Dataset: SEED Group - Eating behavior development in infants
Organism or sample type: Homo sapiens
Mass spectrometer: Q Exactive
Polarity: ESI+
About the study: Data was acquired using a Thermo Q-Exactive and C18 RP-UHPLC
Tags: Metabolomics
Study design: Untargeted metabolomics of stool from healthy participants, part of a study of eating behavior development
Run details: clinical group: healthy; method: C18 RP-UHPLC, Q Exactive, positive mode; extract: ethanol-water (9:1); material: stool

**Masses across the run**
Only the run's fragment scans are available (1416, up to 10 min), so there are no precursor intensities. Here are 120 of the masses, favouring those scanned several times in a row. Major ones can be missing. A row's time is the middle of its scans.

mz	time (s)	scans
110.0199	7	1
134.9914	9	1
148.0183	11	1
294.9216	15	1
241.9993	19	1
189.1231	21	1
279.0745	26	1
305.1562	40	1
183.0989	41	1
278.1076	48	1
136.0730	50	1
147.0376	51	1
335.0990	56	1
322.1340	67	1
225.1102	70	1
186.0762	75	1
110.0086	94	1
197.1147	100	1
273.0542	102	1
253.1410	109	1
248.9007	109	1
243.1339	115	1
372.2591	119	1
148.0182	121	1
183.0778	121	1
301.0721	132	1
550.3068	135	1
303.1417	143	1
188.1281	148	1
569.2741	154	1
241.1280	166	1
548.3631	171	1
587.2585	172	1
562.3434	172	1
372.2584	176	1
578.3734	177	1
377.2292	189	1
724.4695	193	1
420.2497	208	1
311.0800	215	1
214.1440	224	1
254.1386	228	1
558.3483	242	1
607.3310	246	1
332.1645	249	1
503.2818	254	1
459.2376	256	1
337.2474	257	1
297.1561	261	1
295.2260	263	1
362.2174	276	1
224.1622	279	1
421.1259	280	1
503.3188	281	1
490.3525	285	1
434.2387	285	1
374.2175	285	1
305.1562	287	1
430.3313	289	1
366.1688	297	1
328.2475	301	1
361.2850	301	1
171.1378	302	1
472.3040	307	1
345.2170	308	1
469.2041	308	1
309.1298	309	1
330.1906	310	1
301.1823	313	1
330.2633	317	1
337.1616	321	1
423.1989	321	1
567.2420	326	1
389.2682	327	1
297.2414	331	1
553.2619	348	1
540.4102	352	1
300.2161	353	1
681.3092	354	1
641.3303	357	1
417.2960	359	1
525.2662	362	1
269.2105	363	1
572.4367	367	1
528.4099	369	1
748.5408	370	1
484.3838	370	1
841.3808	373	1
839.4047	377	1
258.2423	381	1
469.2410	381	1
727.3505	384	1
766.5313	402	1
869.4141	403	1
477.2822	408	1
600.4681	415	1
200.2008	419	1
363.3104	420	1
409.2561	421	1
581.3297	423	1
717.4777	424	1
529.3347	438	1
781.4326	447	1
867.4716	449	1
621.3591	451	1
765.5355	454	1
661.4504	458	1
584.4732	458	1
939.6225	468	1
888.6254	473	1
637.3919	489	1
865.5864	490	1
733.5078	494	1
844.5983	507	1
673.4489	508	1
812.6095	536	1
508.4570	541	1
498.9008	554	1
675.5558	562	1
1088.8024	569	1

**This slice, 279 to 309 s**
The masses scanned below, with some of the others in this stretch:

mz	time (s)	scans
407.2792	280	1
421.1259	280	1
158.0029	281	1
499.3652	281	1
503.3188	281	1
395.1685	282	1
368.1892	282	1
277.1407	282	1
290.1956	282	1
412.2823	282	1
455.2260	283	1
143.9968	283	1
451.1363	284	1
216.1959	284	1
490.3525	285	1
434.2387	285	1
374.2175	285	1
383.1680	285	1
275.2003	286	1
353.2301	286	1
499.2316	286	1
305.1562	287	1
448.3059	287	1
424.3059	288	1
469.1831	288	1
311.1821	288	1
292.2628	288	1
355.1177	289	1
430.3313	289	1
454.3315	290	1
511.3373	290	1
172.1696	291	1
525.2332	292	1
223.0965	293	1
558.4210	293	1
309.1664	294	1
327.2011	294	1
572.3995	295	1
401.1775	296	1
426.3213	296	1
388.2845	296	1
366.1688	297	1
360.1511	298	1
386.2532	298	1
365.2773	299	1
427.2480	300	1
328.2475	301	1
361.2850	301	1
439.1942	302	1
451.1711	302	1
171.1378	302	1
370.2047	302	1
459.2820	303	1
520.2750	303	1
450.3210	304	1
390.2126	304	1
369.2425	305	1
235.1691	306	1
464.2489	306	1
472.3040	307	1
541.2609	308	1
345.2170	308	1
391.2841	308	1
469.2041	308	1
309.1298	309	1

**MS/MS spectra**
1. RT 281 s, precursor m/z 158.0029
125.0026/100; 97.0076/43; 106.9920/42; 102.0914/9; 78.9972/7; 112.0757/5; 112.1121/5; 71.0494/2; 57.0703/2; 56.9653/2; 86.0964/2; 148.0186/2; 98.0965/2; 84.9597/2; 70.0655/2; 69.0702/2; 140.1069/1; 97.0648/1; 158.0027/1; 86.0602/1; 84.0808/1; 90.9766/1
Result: No annotation.

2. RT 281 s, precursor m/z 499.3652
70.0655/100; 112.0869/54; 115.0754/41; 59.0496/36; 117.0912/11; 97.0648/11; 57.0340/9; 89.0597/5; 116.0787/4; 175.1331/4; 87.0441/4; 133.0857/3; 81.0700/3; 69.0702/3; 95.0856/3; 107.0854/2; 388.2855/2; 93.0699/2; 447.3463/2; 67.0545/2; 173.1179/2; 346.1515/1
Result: Best ion formula, uncertain: C24H52NO9+. What was isolated is the M+1 isotope of that ion.

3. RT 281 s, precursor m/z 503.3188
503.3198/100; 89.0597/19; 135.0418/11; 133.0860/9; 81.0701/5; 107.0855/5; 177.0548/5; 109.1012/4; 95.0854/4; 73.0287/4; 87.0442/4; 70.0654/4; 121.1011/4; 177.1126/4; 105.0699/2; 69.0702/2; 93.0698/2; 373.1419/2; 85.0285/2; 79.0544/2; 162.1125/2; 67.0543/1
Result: Small ions: 162.1125 C7H16NO3+, 121.1011 C9H13+, 109.1012 C8H13+, 107.0855 C8H11+, 105.0699 C8H9+, 95.0854 C7H11+, 93.0698 C7H9+, 89.0597 C4H9O2+, 87.0442 C4H7O2+, 85.0285 C4H5O2+, 81.0701 C6H9+, 79.0544 C6H7+, 73.0287 C3H5O2+, 70.0654 C4H8N+, 69.0702 C5H9+, 67.0543 C5H7+.

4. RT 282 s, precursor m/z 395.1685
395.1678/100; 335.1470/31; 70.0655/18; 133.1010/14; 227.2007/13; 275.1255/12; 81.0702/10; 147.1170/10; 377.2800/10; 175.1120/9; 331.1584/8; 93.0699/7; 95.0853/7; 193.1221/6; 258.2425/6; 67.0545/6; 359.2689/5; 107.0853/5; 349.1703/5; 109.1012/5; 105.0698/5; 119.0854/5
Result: Mass differences fit C2H4O2 to 335.1470. Small ions: 147.1170 C11H15+, 119.0854 C9H11+, 109.1012 C8H13+, 107.0853 C8H11+, 105.0698 C8H9+, 95.0853 C7H11+, 93.0699 C7H9+, 81.0702 C6H9+, 70.0655 C4H8N+, 67.0545 C5H7+.

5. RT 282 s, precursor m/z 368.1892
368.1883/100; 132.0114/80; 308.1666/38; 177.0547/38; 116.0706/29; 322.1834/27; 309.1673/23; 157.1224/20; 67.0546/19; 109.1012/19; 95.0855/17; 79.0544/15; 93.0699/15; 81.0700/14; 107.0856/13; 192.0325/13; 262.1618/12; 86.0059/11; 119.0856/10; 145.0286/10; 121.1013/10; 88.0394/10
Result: Ion C19H30NO4S+, likely [M+H]+ of C19H29NO4S; structure open.
Peak formulas, by exact mass: 67.0546 = C5H7+; 79.0544 = C6H7+; 81.0700 = C6H9+; 86.0059 = C3H4NS+; 88.0394 = C3H6NO2+; 93.0699 = C7H9+; 95.0855 = C7H11+; 107.0856 = C8H11+; 109.1012 = C8H13+; 116.0706 = C5H10NO2+; 119.0856 = C9H11+; 121.1013 = C9H13+; 132.0114 = C4H6NO2S+; 145.0286 = C9H5O2+; 157.1224 = C9H17O2+; 177.0547 = C10H9O3+; 192.0325 = C6H10NO4S+; 262.1618 = C16H24NS+; 308.1666 = C17H26NO2S+ (loss of C2H4O2); 322.1834 = C18H28NO2S+ (loss of CH2O2); 368.1883 = C19H30NO4S+ (precursor)

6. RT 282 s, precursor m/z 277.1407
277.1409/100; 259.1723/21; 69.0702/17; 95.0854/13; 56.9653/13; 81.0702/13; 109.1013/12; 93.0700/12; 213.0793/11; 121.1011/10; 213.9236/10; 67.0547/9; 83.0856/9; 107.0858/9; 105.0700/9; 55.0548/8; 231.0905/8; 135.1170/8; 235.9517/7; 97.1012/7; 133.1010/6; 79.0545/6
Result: Ion C14H22NaO4+, likely [M+Na]+ of C14H22O4; structure open. A better scan would help confirm this.
Peak formulas, by exact mass: 55.0548 = C4H7+; 67.0547 = C5H7+; 69.0702 = C5H9+; 79.0545 = C6H7+; 81.0702 = C6H9+; 83.0856 = C6H11+; 93.0700 = C7H9+; 95.0854 = C7H11+; 97.1012 = C7H13+; 105.0700 = C8H9+; 107.0858 = C8H11+; 109.1013 = C8H13+; 121.1011 = C9H13+; 135.1170 = C10H15+; 277.1409 = C14H22NaO4+ (precursor)

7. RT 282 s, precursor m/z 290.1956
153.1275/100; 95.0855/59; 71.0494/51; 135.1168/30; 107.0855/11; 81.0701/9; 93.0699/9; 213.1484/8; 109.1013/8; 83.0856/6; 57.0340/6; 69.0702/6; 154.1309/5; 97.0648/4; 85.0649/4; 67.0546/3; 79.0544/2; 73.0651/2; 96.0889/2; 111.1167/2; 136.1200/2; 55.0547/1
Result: Ion C14H28NO5+, likely [M+NH4]+ of C14H24O5; structure open.
Peak formulas, by exact mass: 57.0340 = C3H5O+; 69.0702 = C5H9+; 71.0494 = C4H7O+; 81.0701 = C6H9+; 83.0856 = C6H11+; 93.0699 = C7H9+; 95.0855 = C7H11+; 97.0648 = C6H9O+; 107.0855 = C8H11+; 109.1013 = C8H13+; 135.1168 = C10H15+; 153.1275 = C10H17O+; 213.1484 = C12H21O3+ (loss of C2H7NO2)

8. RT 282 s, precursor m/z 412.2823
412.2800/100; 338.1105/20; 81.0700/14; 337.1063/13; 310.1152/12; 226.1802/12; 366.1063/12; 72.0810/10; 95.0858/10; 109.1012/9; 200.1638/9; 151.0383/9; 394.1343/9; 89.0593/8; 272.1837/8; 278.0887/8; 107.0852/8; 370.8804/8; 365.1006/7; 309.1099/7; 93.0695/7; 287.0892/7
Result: The ion is C24H39NNaO3+. Another ion of the same compound would help confirm this.
Peak formulas, by exact mass: 72.0810 = C4H10N+; 81.0700 = C6H9+; 93.0695 = C7H9+; 95.0858 = C7H11+; 107.0852 = C8H11+; 109.1012 = C8H13+; 151.0383 = C8H7O3+; 200.1638 = C11H22NO2+; 226.1802 = C13H24NO2+; 412.2800 = C24H39NNaO3+ (precursor)

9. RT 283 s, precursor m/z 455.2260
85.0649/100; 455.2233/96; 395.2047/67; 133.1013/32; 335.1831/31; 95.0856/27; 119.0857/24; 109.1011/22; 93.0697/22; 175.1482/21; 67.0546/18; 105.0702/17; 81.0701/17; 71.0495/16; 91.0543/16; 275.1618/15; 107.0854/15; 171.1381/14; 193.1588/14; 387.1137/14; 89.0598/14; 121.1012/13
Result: Ion C21H36NaO9+, likely [M+Na]+ of C21H36O9; structure open.
Peak formulas, by exact mass: 67.0546 = C5H7+; 71.0495 = C4H7O+; 81.0701 = C6H9+; 85.0649 = C5H9O+; 89.0598 = C4H9O2+; 91.0543 = C7H7+; 93.0697 = C7H9+; 95.0856 = C7H11+; 105.0702 = C8H9+; 107.0854 = C8H11+; 109.1011 = C8H13+; 119.0857 = C9H11+; 121.1012 = C9H13+; 171.1381 = C10H19O2+; 175.1482 = C13H19+; 193.1588 = C13H21O+; 275.1618 = C15H24NaO3+; 335.1831 = C17H28NaO5+; 395.2047 = C19H32NaO7+ (loss of C2H4O2); 455.2233 = C21H36NaO9+ (precursor)

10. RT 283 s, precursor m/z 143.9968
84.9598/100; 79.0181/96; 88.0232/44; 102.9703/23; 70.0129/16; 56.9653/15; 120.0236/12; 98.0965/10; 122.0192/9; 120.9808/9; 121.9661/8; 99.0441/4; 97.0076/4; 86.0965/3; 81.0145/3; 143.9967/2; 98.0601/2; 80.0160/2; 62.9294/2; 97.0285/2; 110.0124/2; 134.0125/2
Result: Small ions: 79.0181 C5H3O+.

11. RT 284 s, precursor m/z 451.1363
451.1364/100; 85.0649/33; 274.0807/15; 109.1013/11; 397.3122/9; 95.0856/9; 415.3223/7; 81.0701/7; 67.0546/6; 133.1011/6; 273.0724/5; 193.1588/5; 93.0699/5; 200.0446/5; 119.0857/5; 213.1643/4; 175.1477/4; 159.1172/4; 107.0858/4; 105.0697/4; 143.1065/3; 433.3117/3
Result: Best ion formula, uncertain: C23H24NaO8+.
Peak formulas, by exact mass: 67.0546 = C5H7+; 81.0701 = C6H9+; 85.0649 = C5H9O+; 93.0699 = C7H9+; 95.0856 = C7H11+; 105.0697 = C8H9+; 107.0858 = C8H11+; 109.1013 = C8H13+; 119.0857 = C9H11+; 143.1065 = C8H15O2+; 159.1172 = C12H15+; 175.1477 = C13H19+; 200.0446 = C10H9NaO3+•; 213.1643 = C16H21+; 273.0724 = C13H14NaO5+; 274.0807 = C13H15NaO5+•; 451.1364 = C23H24NaO8+ (precursor)

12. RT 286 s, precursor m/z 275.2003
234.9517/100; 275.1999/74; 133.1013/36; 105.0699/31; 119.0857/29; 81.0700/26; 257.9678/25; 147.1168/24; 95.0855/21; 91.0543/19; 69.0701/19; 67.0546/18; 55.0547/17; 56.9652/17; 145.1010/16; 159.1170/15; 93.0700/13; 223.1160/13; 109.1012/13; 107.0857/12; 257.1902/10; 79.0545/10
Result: The ion is C18H27O2+.
Peak formulas, by exact mass: 55.0547 = C4H7+; 67.0546 = C5H7+; 69.0701 = C5H9+; 79.0545 = C6H7+; 81.0700 = C6H9+; 91.0543 = C7H7+; 93.0700 = C7H9+; 95.0855 = C7H11+; 105.0699 = C8H9+; 107.0857 = C8H11+; 109.1012 = C8H13+; 119.0857 = C9H11+; 145.1010 = C11H13+; 147.1168 = C11H15+; 159.1170 = C12H15+; 257.1902 = C18H25O+ (loss of H2O); 275.1999 = C18H27O2+ (precursor)

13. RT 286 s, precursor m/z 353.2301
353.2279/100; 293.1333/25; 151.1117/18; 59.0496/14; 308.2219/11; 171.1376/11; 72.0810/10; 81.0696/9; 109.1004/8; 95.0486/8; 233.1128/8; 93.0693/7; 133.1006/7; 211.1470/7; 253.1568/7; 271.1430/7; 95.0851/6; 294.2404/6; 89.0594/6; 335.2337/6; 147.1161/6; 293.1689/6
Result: Small ions: 151.1117 C10H15O+, 95.0851 C7H11+, 93.0693 C7H9+, 89.0594 C4H9O2+, 81.0696 C6H9+, 72.0810 C4H10N+, 59.0496 C3H7O+.

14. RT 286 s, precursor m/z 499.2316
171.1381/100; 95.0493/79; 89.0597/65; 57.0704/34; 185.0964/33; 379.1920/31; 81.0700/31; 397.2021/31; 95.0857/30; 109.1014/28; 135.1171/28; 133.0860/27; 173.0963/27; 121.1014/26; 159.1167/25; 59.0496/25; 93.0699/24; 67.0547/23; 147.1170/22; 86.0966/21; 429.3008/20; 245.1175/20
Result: Small ions: 171.1381 C10H19O2+, 159.1167 C12H15+, 147.1170 C11H15+, 135.1171 C10H15+, 121.1014 C9H13+, 109.1014 C8H13+, 95.0857 C7H11+, 95.0493 C6H7O+, 93.0699 C7H9+, 89.0597 C4H9O2+, 86.0966 C5H12N+, 81.0700 C6H9+, 67.0547 C5H7+, 59.0496 C3H7O+, 57.0704 C4H9+.

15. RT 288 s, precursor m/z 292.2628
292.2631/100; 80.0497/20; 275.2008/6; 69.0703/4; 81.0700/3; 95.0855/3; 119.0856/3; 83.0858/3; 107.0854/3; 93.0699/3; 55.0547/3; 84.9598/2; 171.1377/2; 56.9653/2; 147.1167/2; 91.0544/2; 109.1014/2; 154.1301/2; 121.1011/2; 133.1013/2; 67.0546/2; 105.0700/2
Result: Best ion formula, uncertain: C19H34NO+.
Peak formulas, by exact mass: 55.0547 = C4H7+; 67.0546 = C5H7+; 69.0703 = C5H9+; 80.0497 = C5H6N+; 81.0700 = C6H9+; 83.0858 = C6H11+; 91.0544 = C7H7+; 93.0699 = C7H9+; 95.0855 = C7H11+; 105.0700 = C8H9+; 107.0854 = C8H11+; 109.1014 = C8H13+; 119.0856 = C9H11+; 121.1011 = C9H13+; 147.1167 = C11H15+; 292.2631 = C19H34NO+ (precursor)

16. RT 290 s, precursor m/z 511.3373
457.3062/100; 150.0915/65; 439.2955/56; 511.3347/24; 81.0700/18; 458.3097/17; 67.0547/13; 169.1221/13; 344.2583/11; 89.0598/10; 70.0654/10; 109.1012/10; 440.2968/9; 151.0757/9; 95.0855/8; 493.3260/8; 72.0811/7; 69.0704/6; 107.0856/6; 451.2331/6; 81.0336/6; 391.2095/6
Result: Best ion formula, uncertain: C27H47N2O7+.
Peak formulas, by exact mass: 67.0547 = C5H7+; 69.0704 = C5H9+; 70.0654 = C4H8N+; 72.0811 = C4H10N+; 81.0336 = C5H5O+; 81.0700 = C6H9+; 95.0855 = C7H11+; 107.0856 = C8H11+; 109.1012 = C8H13+; 150.0915 = C9H12NO+; 151.0757 = C9H11O2+; 169.1221 = C10H17O2+; 344.2583 = C22H34NO2+; 439.2955 = C27H39N2O3+; 457.3062 = C27H41N2O4+ (loss of 3 H2O); 493.3260 = C27H45N2O6+ (loss of H2O); 511.3347 = C27H47N2O7+ (precursor)

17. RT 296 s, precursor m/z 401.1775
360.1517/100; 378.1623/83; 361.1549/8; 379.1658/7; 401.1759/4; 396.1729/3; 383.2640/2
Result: Best ion formula, uncertain: C17H30NaO9+. Another ion of the same compound would help confirm this. Some main peaks are unassigned, so the spectrum may be mixed.

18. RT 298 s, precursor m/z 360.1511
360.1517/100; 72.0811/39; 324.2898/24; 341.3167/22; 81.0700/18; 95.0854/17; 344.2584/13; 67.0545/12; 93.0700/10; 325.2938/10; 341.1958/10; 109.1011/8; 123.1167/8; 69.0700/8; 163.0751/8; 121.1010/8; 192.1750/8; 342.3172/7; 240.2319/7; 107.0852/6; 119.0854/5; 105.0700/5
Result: Small ions: 123.1167 C9H15+, 121.1010 C9H13+, 119.0854 C9H11+, 109.1011 C8H13+, 107.0852 C8H11+, 105.0700 C8H9+, 95.0854 C7H11+, 93.0700 C7H9+, 81.0700 C6H9+, 72.0811 C4H10N+, 69.0700 C5H9+, 67.0545 C5H7+.

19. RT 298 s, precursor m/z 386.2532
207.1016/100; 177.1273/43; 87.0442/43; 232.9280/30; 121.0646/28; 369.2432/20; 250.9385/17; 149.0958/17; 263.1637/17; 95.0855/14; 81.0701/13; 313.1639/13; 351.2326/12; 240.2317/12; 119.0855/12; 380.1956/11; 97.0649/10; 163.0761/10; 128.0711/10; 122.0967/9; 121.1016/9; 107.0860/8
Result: [M+NH4]+ of C20H32O6; best candidate, uncertain: Cc1cc(CCC(=O)OCCOCCOCCO)cc(C(C)(C)C)c1O. Likely class: Benzene and substituted derivatives.
Peak formulas, by exact mass: 81.0701 = C6H9+; 87.0442 = C4H7O2+; 95.0855 = C7H11+; 97.0649 = C6H9O+; 107.0860 = C8H11+; 119.0855 = C9H11+; 121.0646 = C8H9O+; 121.1016 = C9H13+; 149.0958 = C10H13O+; 163.0761 = C10H11O2+; 177.1273 = C12H17O+; 207.1016 = C12H15O3+; 240.2317 = C15H30NO+; 313.1639 = C16H25O6+ (loss of C4H11N)
Structure candidates for C20H32O6 [M+NH4]+, most likely first: Cc1cc(CCC(=O)OCCOCCOCCO)cc(C(C)(C)C)c1O, p=52%; not listed, p=48%

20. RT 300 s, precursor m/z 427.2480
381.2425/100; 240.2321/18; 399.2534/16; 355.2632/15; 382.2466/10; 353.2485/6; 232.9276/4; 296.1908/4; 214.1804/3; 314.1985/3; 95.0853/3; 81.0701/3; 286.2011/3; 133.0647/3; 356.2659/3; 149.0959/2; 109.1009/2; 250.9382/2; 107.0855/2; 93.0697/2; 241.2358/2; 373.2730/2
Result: Mass differences fit CO to 399.2534, CH2O2 to 381.2425.

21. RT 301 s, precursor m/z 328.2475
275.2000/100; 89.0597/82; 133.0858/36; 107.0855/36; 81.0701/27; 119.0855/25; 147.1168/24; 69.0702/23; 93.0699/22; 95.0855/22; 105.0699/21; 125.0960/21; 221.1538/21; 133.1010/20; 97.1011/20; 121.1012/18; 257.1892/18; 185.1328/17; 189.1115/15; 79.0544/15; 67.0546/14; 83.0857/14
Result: Ion C18H34NO4+, likely [M+NH4]+ of C18H30O4; structure open.
Peak formulas, by exact mass: 67.0546 = C5H7+; 69.0702 = C5H9+; 79.0544 = C6H7+; 81.0701 = C6H9+; 83.0857 = C6H11+; 93.0699 = C7H9+; 95.0855 = C7H11+; 97.1011 = C7H13+; 105.0699 = C8H9+; 107.0855 = C8H11+; 119.0855 = C9H11+; 121.1012 = C9H13+; 125.0960 = C8H13O+; 147.1168 = C11H15+; 189.1115 = C9H17O4+; 257.1892 = C18H25O+; 275.2000 = C18H27O2+ (loss of 2 H2O + NH3)

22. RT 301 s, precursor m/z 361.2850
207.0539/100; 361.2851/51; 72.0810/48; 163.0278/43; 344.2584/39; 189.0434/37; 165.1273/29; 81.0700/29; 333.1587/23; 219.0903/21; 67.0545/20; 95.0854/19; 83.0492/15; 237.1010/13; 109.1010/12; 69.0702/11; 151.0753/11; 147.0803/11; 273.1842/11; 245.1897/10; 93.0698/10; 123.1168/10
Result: The ion is C22H37N2O2+. A better scan would help confirm this.
Peak formulas, by exact mass: 67.0545 = C5H7+; 69.0702 = C5H9+; 72.0810 = C4H10N+; 81.0700 = C6H9+; 83.0492 = C5H7O+; 93.0698 = C7H9+; 95.0854 = C7H11+; 109.1010 = C8H13+; 123.1168 = C9H15+; 147.0803 = C10H11O+; 151.0753 = C9H11O2+; 165.1273 = C11H17O+; 245.1897 = C17H25O+; 273.1842 = C18H25O2+ (loss of C4H12N2); 344.2584 = C22H34NO2+ (loss of NH3); 361.2851 = C22H37N2O2+ (precursor)

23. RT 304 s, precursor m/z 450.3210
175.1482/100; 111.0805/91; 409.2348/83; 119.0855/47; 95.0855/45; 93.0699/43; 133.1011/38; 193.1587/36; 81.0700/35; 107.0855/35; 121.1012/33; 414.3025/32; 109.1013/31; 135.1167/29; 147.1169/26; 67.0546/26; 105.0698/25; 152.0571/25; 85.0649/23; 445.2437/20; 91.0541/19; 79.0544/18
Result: Ion C26H44NO5+, likely [M+H]+ of C26H43NO5; structure open. Likely class: Steroids and steroid derivatives.
Peak formulas, by exact mass: 67.0546 = C5H7+; 79.0544 = C6H7+; 81.0700 = C6H9+; 85.0649 = C5H9O+; 91.0541 = C7H7+; 93.0699 = C7H9+; 95.0855 = C7H11+; 105.0698 = C8H9+; 107.0855 = C8H11+; 109.1013 = C8H13+; 111.0805 = C7H11O+; 119.0855 = C9H11+; 121.1012 = C9H13+; 135.1167 = C10H15+; 147.1169 = C11H15+; 175.1482 = C13H19+; 193.1587 = C13H21O+
Structure candidates for C26H43NO5 [M+H]+, most likely first: glycodeoxycholic acid, CC(CCC(=O)NCC(=O)O)C1CCC2C3CCC4CC(O)CCC4(C)C3CC(O)C12C, p=8%; Glycoursodeoxycholic acid, CC(CCC(=O)NCC(=O)O)C1CCC2C3C(O)CC4CC(O)CCC4(C)C3CCC12C, p=4%; Glycohyodeoxycholic acid, CC(CCC(=O)NCC(=O)O)C1CCC2C3CC(O)C4CC(O)CCC4(C)C3CCC12C, p=4%; not listed, p=84%

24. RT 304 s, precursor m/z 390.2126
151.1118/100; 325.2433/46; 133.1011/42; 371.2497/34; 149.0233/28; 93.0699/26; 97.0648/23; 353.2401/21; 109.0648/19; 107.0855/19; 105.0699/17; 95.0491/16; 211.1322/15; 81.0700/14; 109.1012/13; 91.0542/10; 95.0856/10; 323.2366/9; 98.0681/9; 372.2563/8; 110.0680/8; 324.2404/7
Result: Ion C18H32NO8+, likely [M+NH4]+ of C18H28O8; structure open. Likely class: Carboxylic acids and derivatives. A better scan would help confirm this.
Peak formulas, by exact mass: 81.0700 = C6H9+; 91.0542 = C7H7+; 93.0699 = C7H9+; 95.0491 = C6H7O+; 95.0856 = C7H11+; 97.0648 = C6H9O+; 105.0699 = C8H9+; 107.0855 = C8H11+; 109.0648 = C7H9O+; 109.1012 = C8H13+; 149.0233 = C8H5O3+; 151.1118 = C10H15O+; 211.1322 = C12H19O3+

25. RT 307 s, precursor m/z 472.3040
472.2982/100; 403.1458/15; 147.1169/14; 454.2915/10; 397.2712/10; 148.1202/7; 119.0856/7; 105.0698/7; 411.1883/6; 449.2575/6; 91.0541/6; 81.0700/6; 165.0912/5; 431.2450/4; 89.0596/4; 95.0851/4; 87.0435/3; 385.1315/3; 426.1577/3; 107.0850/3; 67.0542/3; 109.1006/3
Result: Comes out with scan 23, and the two masses fit one molecule, C26H43NO5, as [M+H]+ there and [M+Na]+ here. Going by this scan only: Mass differences fit C2H5NO2 to 397.2712. Small ions: 147.1169 C11H15+, 119.0856 C9H11+, 109.1006 C8H13+, 107.0850 C8H11+, 105.0698 C8H9+, 95.0851 C7H11+, 91.0541 C7H7+, 89.0596 C4H9O2+, 87.0435 C4H7O2+, 81.0700 C6H9+, 67.0542 C5H7+.

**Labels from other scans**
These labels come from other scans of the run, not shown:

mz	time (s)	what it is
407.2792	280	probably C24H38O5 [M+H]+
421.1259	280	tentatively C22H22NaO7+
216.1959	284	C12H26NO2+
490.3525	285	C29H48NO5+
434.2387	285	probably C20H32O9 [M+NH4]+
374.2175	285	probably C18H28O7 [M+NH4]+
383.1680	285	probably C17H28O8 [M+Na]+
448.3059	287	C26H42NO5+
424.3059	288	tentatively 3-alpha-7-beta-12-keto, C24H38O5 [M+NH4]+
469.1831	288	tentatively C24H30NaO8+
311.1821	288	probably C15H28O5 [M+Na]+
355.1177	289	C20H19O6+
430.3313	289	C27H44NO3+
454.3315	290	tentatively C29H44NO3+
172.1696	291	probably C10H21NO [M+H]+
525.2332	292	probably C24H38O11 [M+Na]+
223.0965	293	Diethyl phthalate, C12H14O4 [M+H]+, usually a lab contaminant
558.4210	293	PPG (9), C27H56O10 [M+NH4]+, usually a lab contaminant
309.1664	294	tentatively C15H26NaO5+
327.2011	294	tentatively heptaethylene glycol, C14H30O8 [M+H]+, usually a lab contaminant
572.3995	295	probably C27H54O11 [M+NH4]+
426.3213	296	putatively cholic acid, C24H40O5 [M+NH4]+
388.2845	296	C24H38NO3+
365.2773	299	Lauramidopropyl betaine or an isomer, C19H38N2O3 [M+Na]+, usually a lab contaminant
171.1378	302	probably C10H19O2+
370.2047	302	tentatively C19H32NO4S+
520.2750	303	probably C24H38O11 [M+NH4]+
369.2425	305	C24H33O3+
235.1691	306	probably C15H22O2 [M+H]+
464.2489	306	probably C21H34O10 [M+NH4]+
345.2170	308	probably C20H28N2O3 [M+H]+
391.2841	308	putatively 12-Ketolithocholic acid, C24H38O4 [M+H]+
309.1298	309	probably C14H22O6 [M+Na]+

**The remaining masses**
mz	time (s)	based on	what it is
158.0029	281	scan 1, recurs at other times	no label (perhaps background, or a peak's tail)
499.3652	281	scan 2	perhaps an isotope peak of C24H52NO9+
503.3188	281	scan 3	no label
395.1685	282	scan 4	no label
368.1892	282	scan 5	probably C19H29NO4S [M+H]+
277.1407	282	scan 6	probably C14H22O4 [M+Na]+
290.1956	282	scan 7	probably C14H24O5 [M+NH4]+
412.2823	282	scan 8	probably C24H39NNaO3+
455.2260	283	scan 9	probably C21H36O9 [M+Na]+
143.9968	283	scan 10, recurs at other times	no label (perhaps background, or a peak's tail)
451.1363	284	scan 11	tentatively C23H24NaO8+
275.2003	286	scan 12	C18H27O2+
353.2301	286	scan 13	no label
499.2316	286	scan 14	no label
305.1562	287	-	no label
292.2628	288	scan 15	tentatively C19H34NO+
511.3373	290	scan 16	tentatively C27H47N2O7+
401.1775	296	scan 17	tentatively C17H30NaO9+ (the spectrum may be mixed)
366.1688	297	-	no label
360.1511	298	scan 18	no label
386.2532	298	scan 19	tentatively Cc1cc(CCC(=O)OCCOCCOCCO)cc(C(C)(C)C)c1O, C20H32O6 [M+NH4]+, usually a lab contaminant
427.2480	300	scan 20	no label
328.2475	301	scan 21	probably C18H30O4 [M+NH4]+
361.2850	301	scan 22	probably C22H37N2O2+
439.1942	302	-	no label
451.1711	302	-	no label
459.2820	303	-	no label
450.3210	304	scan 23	probably C26H43NO5 [M+H]+
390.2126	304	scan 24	probably C18H28O8 [M+NH4]+
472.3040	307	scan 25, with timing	probably [M+Na]+ of the molecule that gives 450.3210 (C26H43NO5)
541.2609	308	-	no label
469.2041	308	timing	probably [M+Na]+ of the molecule that gives 464.2489 (C21H34O10)

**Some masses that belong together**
- At 304 s, 2 masses probably come from one molecule, C26H43NO5: 450.3210 [M+H]+ and 472.3040 [M+Na]+.
- At 306 s, 2 masses probably come from one molecule, C21H34O10: 464.2489 [M+NH4]+ and 469.2041 [M+Na]+.